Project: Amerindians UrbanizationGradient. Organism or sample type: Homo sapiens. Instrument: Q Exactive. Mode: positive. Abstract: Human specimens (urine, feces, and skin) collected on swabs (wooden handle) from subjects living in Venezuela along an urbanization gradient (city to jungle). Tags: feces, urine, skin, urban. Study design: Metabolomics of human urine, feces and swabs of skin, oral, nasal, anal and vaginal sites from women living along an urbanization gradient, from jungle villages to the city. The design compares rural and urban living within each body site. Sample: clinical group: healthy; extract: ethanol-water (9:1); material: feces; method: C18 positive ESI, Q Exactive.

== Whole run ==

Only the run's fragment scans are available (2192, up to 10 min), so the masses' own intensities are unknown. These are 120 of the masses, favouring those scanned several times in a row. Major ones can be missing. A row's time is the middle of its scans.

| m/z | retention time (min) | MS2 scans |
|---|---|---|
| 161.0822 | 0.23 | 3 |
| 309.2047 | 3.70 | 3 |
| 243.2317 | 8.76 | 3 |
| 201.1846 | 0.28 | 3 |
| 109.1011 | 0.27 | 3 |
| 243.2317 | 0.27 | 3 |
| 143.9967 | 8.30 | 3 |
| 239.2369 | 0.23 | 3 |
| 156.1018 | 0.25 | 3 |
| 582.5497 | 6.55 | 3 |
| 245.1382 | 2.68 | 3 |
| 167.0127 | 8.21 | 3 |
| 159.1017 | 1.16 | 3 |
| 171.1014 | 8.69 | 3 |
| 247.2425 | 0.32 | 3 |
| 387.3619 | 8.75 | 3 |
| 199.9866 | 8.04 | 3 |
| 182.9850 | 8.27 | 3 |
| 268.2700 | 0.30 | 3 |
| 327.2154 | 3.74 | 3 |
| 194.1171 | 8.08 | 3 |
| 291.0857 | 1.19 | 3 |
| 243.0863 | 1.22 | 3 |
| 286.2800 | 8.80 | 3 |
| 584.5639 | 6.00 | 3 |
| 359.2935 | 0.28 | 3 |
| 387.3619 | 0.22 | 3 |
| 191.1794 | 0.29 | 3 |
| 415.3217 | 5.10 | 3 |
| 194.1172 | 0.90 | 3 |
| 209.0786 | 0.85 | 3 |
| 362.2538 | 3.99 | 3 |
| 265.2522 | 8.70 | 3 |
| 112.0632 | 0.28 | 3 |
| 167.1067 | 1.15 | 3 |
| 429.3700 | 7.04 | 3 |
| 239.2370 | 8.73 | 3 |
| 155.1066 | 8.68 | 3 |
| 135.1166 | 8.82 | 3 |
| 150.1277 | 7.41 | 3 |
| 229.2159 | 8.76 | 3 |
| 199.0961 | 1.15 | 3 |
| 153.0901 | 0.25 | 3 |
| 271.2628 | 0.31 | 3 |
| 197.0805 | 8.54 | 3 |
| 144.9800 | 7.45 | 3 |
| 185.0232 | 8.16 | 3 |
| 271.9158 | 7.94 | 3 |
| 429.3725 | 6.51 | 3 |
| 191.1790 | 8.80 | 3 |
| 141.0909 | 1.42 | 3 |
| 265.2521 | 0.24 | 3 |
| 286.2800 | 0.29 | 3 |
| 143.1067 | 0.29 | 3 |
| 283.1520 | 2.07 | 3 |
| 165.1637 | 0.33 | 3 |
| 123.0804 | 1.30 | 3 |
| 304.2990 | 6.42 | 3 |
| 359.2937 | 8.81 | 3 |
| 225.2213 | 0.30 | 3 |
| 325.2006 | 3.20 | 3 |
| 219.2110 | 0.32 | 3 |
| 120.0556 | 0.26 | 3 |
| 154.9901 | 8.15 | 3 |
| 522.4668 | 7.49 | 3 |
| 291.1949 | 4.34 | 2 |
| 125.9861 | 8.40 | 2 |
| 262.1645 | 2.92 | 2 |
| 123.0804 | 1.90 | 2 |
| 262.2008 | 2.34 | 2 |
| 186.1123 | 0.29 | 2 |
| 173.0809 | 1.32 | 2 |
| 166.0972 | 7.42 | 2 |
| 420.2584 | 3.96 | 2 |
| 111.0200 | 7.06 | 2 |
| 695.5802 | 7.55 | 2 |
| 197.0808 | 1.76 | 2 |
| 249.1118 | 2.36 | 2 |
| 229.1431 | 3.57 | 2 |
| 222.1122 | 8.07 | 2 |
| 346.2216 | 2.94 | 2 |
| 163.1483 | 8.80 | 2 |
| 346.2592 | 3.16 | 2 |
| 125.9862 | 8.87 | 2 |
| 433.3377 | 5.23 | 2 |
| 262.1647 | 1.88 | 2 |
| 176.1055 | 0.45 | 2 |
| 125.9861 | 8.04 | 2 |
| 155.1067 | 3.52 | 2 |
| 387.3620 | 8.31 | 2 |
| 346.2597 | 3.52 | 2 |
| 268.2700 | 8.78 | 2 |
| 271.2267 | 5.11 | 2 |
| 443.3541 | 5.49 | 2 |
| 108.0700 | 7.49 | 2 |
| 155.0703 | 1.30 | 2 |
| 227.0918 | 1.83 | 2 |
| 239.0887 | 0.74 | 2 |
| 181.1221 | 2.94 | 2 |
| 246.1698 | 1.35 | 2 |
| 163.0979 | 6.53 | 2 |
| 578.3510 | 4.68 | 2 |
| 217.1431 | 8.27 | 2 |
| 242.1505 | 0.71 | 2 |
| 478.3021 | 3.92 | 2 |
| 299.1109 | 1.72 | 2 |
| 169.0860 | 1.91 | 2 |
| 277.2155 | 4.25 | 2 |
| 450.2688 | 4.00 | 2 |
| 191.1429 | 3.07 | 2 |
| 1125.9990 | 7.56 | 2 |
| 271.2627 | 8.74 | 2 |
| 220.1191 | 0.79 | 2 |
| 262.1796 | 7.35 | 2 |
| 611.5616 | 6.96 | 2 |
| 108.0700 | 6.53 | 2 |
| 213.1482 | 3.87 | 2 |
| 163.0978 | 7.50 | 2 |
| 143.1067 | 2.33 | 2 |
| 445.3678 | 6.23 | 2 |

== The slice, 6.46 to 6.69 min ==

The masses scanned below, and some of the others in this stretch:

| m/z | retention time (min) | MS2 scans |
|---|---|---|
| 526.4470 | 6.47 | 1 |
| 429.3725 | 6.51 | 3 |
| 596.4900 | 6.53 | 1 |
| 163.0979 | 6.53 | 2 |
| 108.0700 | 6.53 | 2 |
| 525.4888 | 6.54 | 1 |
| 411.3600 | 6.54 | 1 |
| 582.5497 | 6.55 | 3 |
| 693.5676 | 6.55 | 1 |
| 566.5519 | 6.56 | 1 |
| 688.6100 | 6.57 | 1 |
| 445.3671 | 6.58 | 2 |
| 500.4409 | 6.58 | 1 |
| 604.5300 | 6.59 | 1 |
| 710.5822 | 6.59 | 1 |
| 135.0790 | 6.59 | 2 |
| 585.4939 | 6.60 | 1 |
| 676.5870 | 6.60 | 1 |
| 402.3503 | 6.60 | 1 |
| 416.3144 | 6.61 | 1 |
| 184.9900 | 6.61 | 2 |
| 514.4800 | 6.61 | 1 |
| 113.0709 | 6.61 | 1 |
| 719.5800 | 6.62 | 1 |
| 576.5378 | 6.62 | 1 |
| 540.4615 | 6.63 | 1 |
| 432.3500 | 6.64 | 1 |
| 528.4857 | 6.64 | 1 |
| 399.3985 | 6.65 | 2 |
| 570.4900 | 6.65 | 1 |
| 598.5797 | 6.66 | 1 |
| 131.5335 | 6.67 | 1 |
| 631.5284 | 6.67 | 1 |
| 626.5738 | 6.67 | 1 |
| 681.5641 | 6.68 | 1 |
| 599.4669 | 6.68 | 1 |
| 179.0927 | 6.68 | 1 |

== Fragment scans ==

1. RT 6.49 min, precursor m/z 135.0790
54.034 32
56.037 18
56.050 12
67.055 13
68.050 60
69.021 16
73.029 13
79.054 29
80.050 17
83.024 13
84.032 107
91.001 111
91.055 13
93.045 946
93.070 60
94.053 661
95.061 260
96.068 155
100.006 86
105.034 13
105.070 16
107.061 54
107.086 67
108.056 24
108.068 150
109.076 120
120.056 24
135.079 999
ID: Mass differences fit HCN to 108.068. Small ions: 107.086 C8H11+, 107.061 C6H7N2+, 95.061 C5H7N2+, 93.070 C7H9+, 93.045 C5H5N2+, 68.050 C4H6N+.

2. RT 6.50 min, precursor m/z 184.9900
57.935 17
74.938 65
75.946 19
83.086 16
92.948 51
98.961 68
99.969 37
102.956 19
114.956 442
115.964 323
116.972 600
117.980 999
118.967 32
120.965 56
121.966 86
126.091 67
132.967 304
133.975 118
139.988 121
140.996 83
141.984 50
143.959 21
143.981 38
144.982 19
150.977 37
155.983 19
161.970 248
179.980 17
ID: Likely inorganic or metal-containing ion. Estimated probability 0.80.

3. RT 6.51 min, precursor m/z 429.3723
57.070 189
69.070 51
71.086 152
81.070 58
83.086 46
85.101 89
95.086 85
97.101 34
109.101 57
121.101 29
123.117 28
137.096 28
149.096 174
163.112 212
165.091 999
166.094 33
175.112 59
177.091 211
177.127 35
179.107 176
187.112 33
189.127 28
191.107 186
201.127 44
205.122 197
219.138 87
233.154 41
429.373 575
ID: Composition C29H49O2+; not identified further. Estimated probability 0.98.
Annotated peaks: 429.373 C29H49O2+ precursor; 233.154 C15H21O2+; 219.138 C14H19O2+; 205.122 C13H17O2+; 201.127 C14H17O+; 191.107 C12H15O2+; 179.107 C11H15O2+; 177.091 C11H13O2+; 175.112 C12H15O+; 165.091 C10H13O2+; 163.112 C11H15O+; 149.096 C10H13O+; 109.101 C8H13+; 95.086 C7H11+; 85.101 C6H13+; 83.086 C6H11+; 81.070 C6H9+; 71.086 C5H11+; 69.070 C5H9+; 57.070 C4H9+

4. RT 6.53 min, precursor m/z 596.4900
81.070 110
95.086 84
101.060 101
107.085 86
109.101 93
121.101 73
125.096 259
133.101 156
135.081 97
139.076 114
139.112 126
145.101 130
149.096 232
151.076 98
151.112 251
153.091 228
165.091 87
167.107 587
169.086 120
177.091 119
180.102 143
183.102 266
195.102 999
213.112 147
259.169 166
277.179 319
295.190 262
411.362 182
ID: Ion C35H66NO6+, likely [M+NH4]+ of C35H62O6; structure open. Estimated probability 0.95.
Annotated peaks: 295.190 C17H27O4+; 277.179 C17H25O3+; 259.169 C17H23O2+; 213.112 C11H17O4+; 195.102 C11H15O3+; 183.102 C10H15O3+; 180.102 C10H14NO2+; 177.091 C11H13O2+; 169.086 C9H13O3+; 167.107 C10H15O2+; 165.091 C10H13O2+; 153.091 C9H13O2+; 151.112 C10H15O+; 151.076 C9H11O2+; 149.096 C10H13O+; 145.101 C11H13+; 139.112 C9H15O+; 139.076 C8H11O2+; 135.081 C9H11O+; 109.101 C8H13+; 107.085 C8H11+; 101.060 C5H9O2+; 95.086 C7H11+; 81.070 C6H9+

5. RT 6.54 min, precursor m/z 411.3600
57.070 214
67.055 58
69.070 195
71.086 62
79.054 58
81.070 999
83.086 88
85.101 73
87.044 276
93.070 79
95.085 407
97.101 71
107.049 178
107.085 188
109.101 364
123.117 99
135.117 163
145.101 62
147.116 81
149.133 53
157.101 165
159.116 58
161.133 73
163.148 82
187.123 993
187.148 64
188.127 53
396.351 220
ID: Small ions: 163.148 C12H19+, 161.133 C12H17+, 157.101 C12H13+, 149.133 C11H17+, 147.116 C11H15+, 145.101 C11H13+, 123.117 C9H15+, 109.101 C8H13+, 107.085 C8H11+, 97.101 C7H13+, 95.085 C7H11+, 93.070 C7H9+, 87.044 C4H7O2+, 85.101 C6H13+, 83.086 C6H11+, 81.070 C6H9+, 79.054 C6H7+, 71.086 C5H11+, 69.070 C5H9+, 67.055 C5H7+, 57.070 C4H9+. Ranked ion formulas (unconfirmed): C24H47N2O3+, score 0.22.

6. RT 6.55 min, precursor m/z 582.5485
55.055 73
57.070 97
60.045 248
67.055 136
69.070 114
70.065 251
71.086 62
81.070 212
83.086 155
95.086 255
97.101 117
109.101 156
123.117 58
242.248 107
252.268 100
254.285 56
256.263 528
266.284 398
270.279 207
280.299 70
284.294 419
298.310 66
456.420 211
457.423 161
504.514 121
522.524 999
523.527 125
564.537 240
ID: Ion formula probably C36H72NO4+. This scan alone may not settle the call. Estimated probability 0.77.
Annotated peaks: 564.537 C36H70NO3+; 522.524 C34H68NO2+; 504.514 C34H66NO+; 457.423 C28H57O4+; 298.310 C19H40NO+; 284.294 C18H38NO+; 280.299 C19H38N+; 270.279 C17H36NO+; 266.284 C18H36N+; 256.263 C16H34NO+; 254.285 C17H36N+; 252.268 C17H34N+; 242.248 C15H32NO+; 123.117 C9H15+; 109.101 C8H13+; 97.101 C7H13+; 95.086 C7H11+; 83.086 C6H11+; 81.070 C6H9+; 71.086 C5H11+; 69.070 C5H9+; 67.055 C5H7+; 57.070 C4H9+; 55.055 C4H7+

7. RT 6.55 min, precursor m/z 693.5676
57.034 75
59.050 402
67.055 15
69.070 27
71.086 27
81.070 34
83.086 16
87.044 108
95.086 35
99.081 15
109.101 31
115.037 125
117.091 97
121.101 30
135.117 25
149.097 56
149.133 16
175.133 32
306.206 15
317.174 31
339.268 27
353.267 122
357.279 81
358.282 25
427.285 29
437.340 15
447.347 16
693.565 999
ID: Small ions: 149.097 C10H13O+, 109.101 C8H13+, 95.086 C7H11+, 87.044 C4H7O2+, 81.070 C6H9+, 71.086 C5H11+, 69.070 C5H9+, 59.050 C3H7O+, 57.034 C3H5O+.

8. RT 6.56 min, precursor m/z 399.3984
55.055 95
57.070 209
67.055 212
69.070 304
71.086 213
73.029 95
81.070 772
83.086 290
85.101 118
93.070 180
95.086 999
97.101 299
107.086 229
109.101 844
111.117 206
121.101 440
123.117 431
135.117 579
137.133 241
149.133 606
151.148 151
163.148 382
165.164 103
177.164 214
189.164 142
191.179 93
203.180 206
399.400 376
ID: Composition C29H51+; not identified further. Estimated probability 0.92.
Annotated peaks: 399.400 C29H51+ precursor; 203.180 C15H23+; 191.179 C14H23+; 189.164 C14H21+; 177.164 C13H21+; 165.164 C12H21+; 163.148 C12H19+; 151.148 C11H19+; 149.133 C11H17+; 137.133 C10H17+; 123.117 C9H15+; 111.117 C8H15+; 109.101 C8H13+; 107.086 C8H11+; 97.101 C7H13+; 95.086 C7H11+; 93.070 C7H9+; 85.101 C6H13+; 83.086 C6H11+; 81.070 C6H9+; 71.086 C5H11+; 69.070 C5H9+; 67.055 C5H7+; 57.070 C4H9+; 55.055 C4H7+

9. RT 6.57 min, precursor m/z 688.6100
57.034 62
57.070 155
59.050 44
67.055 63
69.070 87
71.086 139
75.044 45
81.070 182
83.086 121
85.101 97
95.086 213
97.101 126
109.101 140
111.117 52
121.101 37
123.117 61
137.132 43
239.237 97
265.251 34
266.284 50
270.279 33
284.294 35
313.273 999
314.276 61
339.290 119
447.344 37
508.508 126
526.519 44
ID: Ion C40H82NO7+, likely [M+NH4]+ of C40H78O7; structure open. Estimated probability 0.89.
Annotated peaks: 526.519 C33H68NO3+; 508.508 C33H66NO2+; 339.290 C21H39O3+; 313.273 C19H37O3+; 266.284 C18H36N+; 239.237 C16H31O+; 137.132 C10H17+; 123.117 C9H15+; 111.117 C8H15+; 109.101 C8H13+; 97.101 C7H13+; 95.086 C7H11+; 85.101 C6H13+; 83.086 C6H11+; 81.070 C6H9+; 75.044 C3H7O2+; 71.086 C5H11+; 69.070 C5H9+; 67.055 C5H7+; 59.050 C3H7O+; 57.070 C4H9+; 57.034 C3H5O+
Structure candidates for C40H78O7 [M+NH4]+, most likely first: CCCCCCCCCCCCCCCCCC(=O)OCC(O)COCC(O)COC(=O)CCCCCCCCCCCCCCC (in silico), p=0.06; CCCCCCCCCCCCCCCCCC(=O)OCC(COC(=O)CCCCCCCCCCCCCCC)OCC(O)CO, p=0.04; CCCCCCCCCCCCCCCCCC(=O)OCC(CO)OC(CO)COC(=O)CCCCCCCCCCCCCCC, p=0.04; not listed, p=0.86

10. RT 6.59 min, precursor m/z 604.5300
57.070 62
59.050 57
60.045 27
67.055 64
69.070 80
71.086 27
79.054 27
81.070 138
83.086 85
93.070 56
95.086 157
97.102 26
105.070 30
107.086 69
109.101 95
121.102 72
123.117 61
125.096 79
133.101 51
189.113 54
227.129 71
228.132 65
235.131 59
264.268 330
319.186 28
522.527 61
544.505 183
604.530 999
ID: Ion formula probably C38H70NO4+. Estimated probability 0.65.
Annotated peaks: 604.530 C38H70NO4+ precursor; 522.527 C34H68NO2+; 264.268 C18H34N+; 227.129 C12H19O4+; 189.113 C9H17O4+; 123.117 C9H15+; 109.101 C8H13+; 107.086 C8H11+; 105.070 C8H9+; 97.102 C7H13+; 95.086 C7H11+; 93.070 C7H9+; 83.086 C6H11+; 81.070 C6H9+; 79.054 C6H7+; 71.086 C5H11+; 69.070 C5H9+; 67.055 C5H7+; 60.045 C2H6NO+; 59.050 C3H7O+; 57.070 C4H9+

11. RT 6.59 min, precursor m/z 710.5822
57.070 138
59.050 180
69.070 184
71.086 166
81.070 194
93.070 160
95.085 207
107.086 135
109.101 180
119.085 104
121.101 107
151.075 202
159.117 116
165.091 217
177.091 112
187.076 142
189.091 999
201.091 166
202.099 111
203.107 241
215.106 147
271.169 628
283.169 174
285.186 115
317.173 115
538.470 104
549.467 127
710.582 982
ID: [M+NH4]+ of C38H76O10; a weak lead is CCCCCCCCCCCCCCCCCCCCCC(=O)OCCOCCOCCOCCOCCOCCOCCOCCO or something close to it. This scan alone may not settle the call. Estimated probability 0.51.
Annotated peaks: 710.582 C38H80NO10+ precursor; 317.173 C19H25O4+; 285.186 C19H25O2+; 283.169 C19H23O2+; 271.169 C18H23O2+; 215.106 C14H15O2+; 203.107 C13H15O2+; 202.099 C13H14O2+•; 201.091 C13H13O2+; 189.091 C12H13O2+; 187.076 C12H11O2+; 177.091 C11H13O2+; 165.091 C10H13O2+; 159.117 C12H15+; 151.075 C9H11O2+; 119.085 C9H11+; 109.101 C8H13+; 107.086 C8H11+; 95.085 C7H11+; 93.070 C7H9+; 81.070 C6H9+; 71.086 C5H11+; 69.070 C5H9+; 59.050 C3H7O+; 57.070 C4H9+

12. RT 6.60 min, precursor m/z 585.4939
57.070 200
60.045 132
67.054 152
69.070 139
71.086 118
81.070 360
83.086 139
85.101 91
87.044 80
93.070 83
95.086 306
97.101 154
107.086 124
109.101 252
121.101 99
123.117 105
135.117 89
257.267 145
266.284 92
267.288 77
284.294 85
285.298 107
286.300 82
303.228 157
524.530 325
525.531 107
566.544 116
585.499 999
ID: Small ions: 123.117 C9H15+, 109.101 C8H13+, 107.086 C8H11+, 97.101 C7H13+, 95.086 C7H11+, 93.070 C7H9+, 87.044 C4H7O2+, 85.101 C6H13+, 83.086 C6H11+, 81.070 C6H9+, 71.086 C5H11+, 69.070 C5H9+, 67.054 C5H7+, 60.045 C2H6NO+, 57.070 C4H9+.

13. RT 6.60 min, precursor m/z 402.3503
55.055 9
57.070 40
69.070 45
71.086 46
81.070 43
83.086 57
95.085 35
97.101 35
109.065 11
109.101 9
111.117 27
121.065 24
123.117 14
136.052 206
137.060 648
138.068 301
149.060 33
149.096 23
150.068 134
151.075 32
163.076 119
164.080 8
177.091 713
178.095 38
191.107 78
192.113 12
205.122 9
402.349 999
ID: Small ions: 83.086 C6H11+, 81.070 C6H9+, 71.086 C5H11+, 69.070 C5H9+, 57.070 C4H9+.

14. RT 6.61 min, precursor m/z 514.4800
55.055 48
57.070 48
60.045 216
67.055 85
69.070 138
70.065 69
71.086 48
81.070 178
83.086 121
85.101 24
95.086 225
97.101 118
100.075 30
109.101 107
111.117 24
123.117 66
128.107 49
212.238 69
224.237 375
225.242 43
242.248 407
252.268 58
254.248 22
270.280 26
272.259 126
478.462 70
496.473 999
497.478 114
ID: Tentatively the lipid Cer 31:0;O3 (C31H63NO4, [M+H]+). Estimated probability 0.61.
Annotated peaks: 496.473 C31H62NO3+; 478.462 C31H60NO2+; 272.259 C16H34NO2+; 252.268 C17H34N+; 242.248 C15H32NO+; 224.237 C15H30N+; 212.238 C14H30N+; 128.107 C7H14NO+; 123.117 C9H15+; 109.101 C8H13+; 97.101 C7H13+; 95.086 C7H11+; 83.086 C6H11+; 81.070 C6H9+; 71.086 C5H11+; 70.065 C4H8N+; 69.070 C5H9+; 67.055 C5H7+; 60.045 C2H6NO+; 57.070 C4H9+; 55.055 C4H7+

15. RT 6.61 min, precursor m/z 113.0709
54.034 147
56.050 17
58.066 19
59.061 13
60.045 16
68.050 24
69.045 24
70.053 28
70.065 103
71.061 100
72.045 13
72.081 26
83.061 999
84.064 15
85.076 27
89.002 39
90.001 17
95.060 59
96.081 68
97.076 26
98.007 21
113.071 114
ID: Ion C5H9N2O+, likely [M+H]+ of C5H8N2O; structure open. Estimated probability 0.78.
Annotated peaks: 113.071 C5H9N2O+ precursor; 95.060 C5H7N2+; 83.061 C4H7N2+; 71.061 C3H7N2+; 70.065 C4H8N+; 54.034 C3H4N+

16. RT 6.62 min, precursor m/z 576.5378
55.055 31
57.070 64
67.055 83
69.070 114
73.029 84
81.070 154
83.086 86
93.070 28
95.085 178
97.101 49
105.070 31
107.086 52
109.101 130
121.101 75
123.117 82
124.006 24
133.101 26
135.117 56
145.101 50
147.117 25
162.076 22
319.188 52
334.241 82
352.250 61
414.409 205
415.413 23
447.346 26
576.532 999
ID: Small ions: 147.117 C11H15+, 145.101 C11H13+, 123.117 C9H15+, 109.101 C8H13+, 107.086 C8H11+, 105.070 C8H9+, 97.101 C7H13+, 95.085 C7H11+, 93.070 C7H9+, 83.086 C6H11+, 81.070 C6H9+, 73.029 C3H5O2+, 69.070 C5H9+, 67.055 C5H7+, 57.070 C4H9+, 55.055 C4H7+. Ranked ion formulas (unconfirmed): C37H70NO3+, score 0.26.

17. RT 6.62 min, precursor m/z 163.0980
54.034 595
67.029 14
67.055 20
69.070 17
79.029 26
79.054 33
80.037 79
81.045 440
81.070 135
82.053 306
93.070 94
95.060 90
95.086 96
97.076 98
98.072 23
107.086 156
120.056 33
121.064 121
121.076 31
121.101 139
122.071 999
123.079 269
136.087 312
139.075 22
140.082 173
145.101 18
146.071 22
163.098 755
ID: Composition C8H11N4+; not identified further. Estimated probability 1.00.
Annotated peaks: 163.098 C8H11N4+ precursor; 136.087 C7H10N3+; 123.079 C6H9N3+•; 122.071 C6H8N3+; 121.064 C6H7N3+•; 97.076 C5H9N2+; 95.060 C5H7N2+; 81.070 C6H9+; 81.045 C4H5N2+; 54.034 C3H4N+

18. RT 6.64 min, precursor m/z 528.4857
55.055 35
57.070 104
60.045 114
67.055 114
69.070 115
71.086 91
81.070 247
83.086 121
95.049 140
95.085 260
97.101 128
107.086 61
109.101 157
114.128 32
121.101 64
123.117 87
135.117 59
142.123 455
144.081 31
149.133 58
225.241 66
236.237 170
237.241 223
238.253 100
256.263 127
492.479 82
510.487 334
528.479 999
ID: Small ions: 149.133 C11H17+, 144.081 C10H10N+, 123.117 C9H15+, 114.128 C7H16N+, 109.101 C8H13+, 107.086 C8H11+, 97.101 C7H13+, 95.085 C7H11+, 83.086 C6H11+, 81.070 C6H9+, 71.086 C5H11+, 69.070 C5H9+, 67.055 C5H7+, 60.045 C2H6NO+, 57.070 C4H9+, 55.055 C4H7+.

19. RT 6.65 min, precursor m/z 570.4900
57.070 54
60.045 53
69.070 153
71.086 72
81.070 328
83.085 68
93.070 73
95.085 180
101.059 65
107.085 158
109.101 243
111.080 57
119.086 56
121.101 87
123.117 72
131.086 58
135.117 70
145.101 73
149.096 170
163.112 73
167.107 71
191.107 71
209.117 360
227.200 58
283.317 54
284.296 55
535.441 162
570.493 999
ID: Small ions: 145.101 C11H13+, 131.086 C10H11+, 123.117 C9H15+, 119.086 C9H11+, 109.101 C8H13+, 107.085 C8H11+, 95.085 C7H11+, 93.070 C7H9+, 83.085 C6H11+, 81.070 C6H9+, 71.086 C5H11+, 69.070 C5H9+, 60.045 C2H6NO+, 57.070 C4H9+. Ranked ion formulas (unconfirmed): C37H64NO3+, score 0.35.

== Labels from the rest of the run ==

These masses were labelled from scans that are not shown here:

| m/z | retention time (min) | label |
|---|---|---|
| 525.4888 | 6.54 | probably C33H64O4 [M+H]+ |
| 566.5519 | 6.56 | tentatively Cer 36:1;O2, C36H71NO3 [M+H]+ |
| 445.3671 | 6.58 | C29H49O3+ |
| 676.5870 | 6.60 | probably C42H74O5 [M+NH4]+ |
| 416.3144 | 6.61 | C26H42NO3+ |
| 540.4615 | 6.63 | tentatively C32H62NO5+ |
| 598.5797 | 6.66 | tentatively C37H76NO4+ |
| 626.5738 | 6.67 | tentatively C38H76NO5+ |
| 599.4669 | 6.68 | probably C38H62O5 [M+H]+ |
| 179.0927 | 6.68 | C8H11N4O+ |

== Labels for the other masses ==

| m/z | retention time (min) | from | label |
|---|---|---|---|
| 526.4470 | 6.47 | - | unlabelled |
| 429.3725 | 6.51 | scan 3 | C29H49O2+ |
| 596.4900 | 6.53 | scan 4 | probably C35H62O6 [M+NH4]+ |
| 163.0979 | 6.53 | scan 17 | C8H11N4+ |
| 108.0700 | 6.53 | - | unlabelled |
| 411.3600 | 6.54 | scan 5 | unlabelled |
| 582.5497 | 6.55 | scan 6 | tentatively C36H72NO4+ |
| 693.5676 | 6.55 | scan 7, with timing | probably [M+Na]+ of the molecule that gives 688.6100 (C40H78O7) |
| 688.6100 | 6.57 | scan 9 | probably C40H78O7 [M+NH4]+ |
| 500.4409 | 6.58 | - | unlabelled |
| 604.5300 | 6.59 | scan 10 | tentatively C38H70NO4+ |
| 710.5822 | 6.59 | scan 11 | tentatively CCCCCCCCCCCCCCCCCCCCCC(=O)OCCOCCOCCOCCOCCOCCOCCOCCO or an isomer, C38H76O10 [M+NH4]+, usually a lab contaminant |
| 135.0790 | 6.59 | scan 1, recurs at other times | unlabelled (perhaps background, or a peak's tail) |
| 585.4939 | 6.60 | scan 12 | unlabelled |
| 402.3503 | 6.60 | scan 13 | unlabelled |
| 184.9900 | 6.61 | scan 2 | probably an inorganic or metal-containing ion |
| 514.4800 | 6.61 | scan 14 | tentatively Cer 31:0;O3, C31H63NO4 [M+H]+ |
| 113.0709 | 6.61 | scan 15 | probably C5H8N2O [M+H]+ |
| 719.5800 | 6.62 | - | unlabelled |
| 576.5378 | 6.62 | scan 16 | unlabelled |
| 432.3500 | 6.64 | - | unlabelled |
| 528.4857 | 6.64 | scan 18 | unlabelled |
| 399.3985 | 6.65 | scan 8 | C29H51+ |
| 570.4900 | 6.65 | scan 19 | unlabelled |
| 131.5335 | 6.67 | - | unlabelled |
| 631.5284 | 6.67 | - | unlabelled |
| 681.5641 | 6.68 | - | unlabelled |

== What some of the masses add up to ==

- At 6.57 min, 2 masses probably come from one molecule, C40H78O7: 688.6100 [M+NH4]+ and 693.5676 [M+Na]+.